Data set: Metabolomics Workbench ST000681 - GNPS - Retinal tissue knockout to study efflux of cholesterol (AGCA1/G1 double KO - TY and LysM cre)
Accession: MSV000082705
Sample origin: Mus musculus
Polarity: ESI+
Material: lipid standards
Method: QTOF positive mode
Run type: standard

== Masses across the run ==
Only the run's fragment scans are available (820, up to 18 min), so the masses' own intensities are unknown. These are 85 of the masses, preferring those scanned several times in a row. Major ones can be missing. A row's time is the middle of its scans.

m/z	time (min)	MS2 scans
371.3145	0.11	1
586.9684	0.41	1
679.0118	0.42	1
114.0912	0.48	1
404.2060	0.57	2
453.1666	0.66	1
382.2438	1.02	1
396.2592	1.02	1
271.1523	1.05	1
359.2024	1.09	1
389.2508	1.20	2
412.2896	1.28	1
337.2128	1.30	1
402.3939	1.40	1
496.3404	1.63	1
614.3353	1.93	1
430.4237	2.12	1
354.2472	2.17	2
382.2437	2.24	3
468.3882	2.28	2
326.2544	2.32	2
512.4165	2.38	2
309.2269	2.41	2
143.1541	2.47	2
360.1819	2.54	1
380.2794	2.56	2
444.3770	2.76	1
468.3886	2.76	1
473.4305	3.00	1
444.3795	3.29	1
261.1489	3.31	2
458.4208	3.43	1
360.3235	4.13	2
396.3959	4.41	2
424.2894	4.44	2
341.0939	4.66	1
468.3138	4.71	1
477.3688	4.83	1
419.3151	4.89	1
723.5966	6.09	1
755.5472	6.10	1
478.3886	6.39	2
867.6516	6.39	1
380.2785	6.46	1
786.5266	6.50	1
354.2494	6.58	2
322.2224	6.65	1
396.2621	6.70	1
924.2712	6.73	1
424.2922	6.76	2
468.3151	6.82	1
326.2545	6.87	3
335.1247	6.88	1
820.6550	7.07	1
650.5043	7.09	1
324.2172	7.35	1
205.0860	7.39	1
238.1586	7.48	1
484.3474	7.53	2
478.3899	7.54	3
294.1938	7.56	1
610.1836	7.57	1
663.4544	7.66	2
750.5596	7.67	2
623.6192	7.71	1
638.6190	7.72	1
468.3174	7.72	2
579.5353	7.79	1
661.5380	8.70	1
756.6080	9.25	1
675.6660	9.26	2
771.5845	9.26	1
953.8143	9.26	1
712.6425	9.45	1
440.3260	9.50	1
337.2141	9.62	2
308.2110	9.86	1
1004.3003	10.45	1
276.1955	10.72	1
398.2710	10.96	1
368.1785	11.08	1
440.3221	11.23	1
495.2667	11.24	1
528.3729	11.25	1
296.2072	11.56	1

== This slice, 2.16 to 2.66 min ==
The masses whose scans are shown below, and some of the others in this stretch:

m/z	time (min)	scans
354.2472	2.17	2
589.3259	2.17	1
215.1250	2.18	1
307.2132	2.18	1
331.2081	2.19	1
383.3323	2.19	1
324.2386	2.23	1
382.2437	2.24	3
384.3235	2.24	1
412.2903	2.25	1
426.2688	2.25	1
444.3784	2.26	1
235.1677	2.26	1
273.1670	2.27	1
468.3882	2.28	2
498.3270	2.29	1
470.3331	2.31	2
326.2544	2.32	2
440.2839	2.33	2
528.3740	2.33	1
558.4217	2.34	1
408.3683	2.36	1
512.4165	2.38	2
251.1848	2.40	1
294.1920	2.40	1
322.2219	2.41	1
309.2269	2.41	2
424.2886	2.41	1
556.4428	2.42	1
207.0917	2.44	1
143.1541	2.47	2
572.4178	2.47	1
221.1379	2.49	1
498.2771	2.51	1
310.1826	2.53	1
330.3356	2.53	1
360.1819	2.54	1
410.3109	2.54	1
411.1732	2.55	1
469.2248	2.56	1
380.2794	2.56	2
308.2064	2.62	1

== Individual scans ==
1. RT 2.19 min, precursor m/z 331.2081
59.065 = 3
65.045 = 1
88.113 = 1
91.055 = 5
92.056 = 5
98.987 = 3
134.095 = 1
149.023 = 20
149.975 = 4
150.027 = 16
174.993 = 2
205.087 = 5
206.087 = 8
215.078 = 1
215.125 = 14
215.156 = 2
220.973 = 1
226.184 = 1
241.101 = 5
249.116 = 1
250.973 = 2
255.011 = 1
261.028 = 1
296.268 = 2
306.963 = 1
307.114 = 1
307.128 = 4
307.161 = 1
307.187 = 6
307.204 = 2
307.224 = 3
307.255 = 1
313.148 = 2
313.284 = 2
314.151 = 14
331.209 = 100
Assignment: Small ions: 91.055 C7H7+, 88.113 C5H14N+. Possible markers: 91.055 (benzyl or tropylium). No formula scored well. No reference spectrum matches.

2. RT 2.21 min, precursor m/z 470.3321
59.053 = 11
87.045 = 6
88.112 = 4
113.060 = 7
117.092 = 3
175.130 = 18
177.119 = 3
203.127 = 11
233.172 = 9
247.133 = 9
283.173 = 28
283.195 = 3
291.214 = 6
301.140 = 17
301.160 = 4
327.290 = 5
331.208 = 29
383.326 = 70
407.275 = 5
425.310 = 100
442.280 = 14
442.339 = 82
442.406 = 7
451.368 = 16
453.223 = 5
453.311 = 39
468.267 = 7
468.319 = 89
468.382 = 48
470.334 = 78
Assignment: Losses from the precursor: CH3NO to 425.310. Small ions: 113.060 C6H9O2+, 87.045 C4H7O2+. No formula scored well. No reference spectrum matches.

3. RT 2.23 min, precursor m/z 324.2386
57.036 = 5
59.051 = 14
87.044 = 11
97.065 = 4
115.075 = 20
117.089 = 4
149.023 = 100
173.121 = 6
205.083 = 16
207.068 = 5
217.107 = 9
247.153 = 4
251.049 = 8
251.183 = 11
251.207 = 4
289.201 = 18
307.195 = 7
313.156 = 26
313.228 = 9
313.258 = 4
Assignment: Losses from the precursor: H2O + NH3 to 289.201. Small ions: 87.044 C4H7O2+. No formula scored well. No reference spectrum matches.

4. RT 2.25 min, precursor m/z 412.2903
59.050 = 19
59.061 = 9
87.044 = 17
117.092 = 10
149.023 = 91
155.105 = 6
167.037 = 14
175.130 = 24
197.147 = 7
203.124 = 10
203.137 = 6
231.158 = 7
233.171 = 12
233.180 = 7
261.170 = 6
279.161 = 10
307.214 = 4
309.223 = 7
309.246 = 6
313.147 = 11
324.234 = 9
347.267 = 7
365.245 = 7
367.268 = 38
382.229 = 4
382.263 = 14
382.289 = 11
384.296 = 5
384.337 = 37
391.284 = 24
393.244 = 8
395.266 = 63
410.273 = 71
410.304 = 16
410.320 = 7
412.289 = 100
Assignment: Losses from the precursor: CH3NO to 367.268. Small ions: 87.044 C4H7O2+. No formula scored well. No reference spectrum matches.

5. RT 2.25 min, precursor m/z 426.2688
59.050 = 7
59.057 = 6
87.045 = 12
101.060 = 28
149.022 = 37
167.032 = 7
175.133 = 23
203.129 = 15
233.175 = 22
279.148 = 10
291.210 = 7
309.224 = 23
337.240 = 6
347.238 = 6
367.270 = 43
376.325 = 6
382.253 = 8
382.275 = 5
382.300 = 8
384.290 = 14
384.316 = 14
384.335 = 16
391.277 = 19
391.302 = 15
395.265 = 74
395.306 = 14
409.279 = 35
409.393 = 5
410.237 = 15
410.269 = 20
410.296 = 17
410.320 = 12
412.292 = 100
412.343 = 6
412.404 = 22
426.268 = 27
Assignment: Small ions: 101.060 C5H9O2+, 87.045 C4H7O2+, 59.050 C3H7O+. No formula scored well. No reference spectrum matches.

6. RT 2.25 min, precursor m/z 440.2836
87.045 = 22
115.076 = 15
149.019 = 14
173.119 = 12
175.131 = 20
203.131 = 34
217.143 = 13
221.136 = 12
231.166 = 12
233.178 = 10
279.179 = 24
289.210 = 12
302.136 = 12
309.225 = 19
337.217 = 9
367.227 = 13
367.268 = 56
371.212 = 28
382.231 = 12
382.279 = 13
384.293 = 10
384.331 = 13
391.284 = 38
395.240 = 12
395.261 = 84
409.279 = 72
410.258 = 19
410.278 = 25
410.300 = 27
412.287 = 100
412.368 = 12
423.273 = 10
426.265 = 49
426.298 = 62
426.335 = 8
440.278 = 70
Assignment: Losses from the precursor: CO to 412.287, CH3NO to 395.261. Small ions: 115.076 C6H11O2+, 87.045 C4H7O2+. No formula scored well. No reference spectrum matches.

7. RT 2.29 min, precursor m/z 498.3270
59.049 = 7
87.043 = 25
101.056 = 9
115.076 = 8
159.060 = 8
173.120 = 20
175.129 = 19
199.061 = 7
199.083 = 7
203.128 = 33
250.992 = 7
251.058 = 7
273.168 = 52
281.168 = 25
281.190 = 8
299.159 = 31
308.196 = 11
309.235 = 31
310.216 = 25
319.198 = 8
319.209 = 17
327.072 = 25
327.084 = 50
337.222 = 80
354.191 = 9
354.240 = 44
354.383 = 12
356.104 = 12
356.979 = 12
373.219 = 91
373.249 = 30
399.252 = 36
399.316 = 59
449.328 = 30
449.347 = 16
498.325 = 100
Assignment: Tentative composition C27H48NO5S+. The call may need more than this one scan.

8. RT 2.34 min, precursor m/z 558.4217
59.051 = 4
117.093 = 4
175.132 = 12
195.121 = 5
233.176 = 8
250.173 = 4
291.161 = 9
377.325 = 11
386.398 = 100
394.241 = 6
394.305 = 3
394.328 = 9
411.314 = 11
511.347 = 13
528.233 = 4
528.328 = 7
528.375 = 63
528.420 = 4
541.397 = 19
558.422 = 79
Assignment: No formula scored well. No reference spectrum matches.

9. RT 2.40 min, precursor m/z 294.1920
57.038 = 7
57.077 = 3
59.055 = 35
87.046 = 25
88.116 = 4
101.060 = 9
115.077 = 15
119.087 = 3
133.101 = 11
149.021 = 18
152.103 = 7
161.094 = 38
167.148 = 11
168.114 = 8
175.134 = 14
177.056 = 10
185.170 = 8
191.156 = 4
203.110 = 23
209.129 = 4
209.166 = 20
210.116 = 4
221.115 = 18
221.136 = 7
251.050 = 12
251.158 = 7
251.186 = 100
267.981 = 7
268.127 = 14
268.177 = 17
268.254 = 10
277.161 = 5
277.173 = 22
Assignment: Losses from the precursor: HNCO to 251.186. Small ions: 133.101 C10H13+, 101.060 C5H9O2+. No formula scored well. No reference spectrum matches.

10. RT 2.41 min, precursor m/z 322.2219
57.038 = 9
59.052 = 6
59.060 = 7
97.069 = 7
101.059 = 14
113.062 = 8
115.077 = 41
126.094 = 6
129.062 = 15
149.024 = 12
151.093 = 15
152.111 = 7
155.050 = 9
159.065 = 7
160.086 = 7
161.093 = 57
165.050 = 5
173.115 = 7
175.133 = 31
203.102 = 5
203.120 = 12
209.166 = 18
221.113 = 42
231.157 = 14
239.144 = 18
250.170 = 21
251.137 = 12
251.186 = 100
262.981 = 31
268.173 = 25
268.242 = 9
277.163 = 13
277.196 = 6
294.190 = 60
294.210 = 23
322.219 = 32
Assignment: Losses from the precursor: C2H4 to 294.190, C2H7N to 277.163. Small ions: 160.086 C9H10N3+, 59.060 C2H7N2+. No formula scored well. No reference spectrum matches.

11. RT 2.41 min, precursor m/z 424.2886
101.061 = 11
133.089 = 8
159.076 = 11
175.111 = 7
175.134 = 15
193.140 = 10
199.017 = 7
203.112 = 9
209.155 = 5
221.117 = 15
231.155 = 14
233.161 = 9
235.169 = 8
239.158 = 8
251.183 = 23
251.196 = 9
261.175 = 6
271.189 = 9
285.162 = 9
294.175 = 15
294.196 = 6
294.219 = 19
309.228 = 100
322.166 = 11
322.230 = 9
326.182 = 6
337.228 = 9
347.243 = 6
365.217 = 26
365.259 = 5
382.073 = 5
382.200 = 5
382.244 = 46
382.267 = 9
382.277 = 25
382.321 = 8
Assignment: Losses from the precursor: C2H2O to 382.277. Small ions: 159.076 C6H11N2O3+. No formula scored well. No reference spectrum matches.

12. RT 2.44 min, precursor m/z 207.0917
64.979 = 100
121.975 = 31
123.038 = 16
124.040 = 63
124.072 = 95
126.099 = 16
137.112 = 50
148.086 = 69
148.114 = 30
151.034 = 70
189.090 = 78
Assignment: No formula scored well. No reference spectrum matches.

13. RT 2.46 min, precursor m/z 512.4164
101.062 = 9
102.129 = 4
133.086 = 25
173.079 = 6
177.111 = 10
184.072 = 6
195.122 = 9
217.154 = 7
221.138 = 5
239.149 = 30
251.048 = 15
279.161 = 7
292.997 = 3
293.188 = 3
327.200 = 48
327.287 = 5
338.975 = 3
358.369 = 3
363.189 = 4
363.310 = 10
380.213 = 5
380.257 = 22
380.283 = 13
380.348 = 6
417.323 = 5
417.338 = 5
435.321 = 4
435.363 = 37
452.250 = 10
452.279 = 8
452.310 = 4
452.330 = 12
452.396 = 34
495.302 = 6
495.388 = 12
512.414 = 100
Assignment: Ion C26H58NO8+, likely [M+NH4]+ of C26H54O8; structure open.

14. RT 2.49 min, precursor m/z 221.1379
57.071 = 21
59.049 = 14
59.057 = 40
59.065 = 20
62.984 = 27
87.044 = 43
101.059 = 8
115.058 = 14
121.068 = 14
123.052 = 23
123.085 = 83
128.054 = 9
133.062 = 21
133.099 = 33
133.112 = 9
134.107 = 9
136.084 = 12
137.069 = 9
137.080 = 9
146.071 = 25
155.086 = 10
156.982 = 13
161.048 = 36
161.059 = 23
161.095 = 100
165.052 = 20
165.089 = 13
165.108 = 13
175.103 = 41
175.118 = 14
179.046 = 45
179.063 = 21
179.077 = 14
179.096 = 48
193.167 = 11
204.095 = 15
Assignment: Small ions: 146.071 C8H8N3+, 87.044 C4H7O2+, 59.049 C3H7O+. No formula scored well. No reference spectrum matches.

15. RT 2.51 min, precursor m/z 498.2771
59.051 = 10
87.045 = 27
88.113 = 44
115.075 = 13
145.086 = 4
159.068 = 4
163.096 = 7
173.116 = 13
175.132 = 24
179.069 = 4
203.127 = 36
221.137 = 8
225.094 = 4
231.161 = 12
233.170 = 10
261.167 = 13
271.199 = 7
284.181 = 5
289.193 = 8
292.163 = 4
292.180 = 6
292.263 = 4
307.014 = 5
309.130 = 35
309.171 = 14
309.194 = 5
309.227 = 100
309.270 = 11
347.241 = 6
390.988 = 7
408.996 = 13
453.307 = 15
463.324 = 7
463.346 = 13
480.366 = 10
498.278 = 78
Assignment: Small ions: 115.075 C6H11O2+, 88.113 C5H14N+. No formula scored well. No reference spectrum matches.

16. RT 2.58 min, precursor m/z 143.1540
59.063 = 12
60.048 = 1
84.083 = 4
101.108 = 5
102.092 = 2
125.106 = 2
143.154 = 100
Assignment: Tentative composition C8H19N2+. This scan alone may not settle the call.

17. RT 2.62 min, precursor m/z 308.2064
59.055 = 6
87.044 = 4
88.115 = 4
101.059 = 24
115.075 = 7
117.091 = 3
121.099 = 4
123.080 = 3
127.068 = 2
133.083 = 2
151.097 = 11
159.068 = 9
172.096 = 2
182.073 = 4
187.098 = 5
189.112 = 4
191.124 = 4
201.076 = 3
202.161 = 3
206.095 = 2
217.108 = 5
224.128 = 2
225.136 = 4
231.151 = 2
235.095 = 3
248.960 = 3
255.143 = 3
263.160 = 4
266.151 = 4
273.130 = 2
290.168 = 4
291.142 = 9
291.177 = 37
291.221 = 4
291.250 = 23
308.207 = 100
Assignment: Tentative composition C14H30NO6+. The call may need more than this one scan.

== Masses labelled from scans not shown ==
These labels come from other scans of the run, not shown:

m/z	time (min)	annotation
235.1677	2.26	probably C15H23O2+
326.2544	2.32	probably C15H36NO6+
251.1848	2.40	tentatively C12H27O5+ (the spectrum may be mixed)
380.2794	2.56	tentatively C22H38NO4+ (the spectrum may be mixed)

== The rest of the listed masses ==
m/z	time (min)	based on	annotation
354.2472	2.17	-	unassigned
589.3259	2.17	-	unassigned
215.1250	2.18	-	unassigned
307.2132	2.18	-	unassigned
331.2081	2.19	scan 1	unassigned
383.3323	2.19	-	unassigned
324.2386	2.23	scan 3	unassigned
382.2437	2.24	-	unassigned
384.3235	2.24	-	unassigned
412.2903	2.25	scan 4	unassigned
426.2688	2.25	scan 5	unassigned
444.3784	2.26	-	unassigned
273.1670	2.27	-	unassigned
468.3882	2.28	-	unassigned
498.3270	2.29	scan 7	tentatively C27H48NO5S+
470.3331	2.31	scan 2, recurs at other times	unassigned (perhaps background, or a peak's tail)
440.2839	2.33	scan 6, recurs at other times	unassigned (perhaps background, or a peak's tail)
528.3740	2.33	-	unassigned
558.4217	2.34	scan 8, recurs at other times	unassigned (perhaps background, or a peak's tail)
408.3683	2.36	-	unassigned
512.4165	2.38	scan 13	probably C26H54O8 [M+NH4]+
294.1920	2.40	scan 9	unassigned
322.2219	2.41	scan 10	unassigned
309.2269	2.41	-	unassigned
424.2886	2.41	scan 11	unassigned
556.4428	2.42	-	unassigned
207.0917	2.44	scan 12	unassigned
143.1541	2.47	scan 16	tentatively C8H19N2+
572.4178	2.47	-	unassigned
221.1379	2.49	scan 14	unassigned
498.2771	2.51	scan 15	unassigned
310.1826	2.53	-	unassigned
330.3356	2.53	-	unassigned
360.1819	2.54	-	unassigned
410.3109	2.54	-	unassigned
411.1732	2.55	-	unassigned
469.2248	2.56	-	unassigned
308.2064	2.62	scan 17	tentatively C14H30NO6+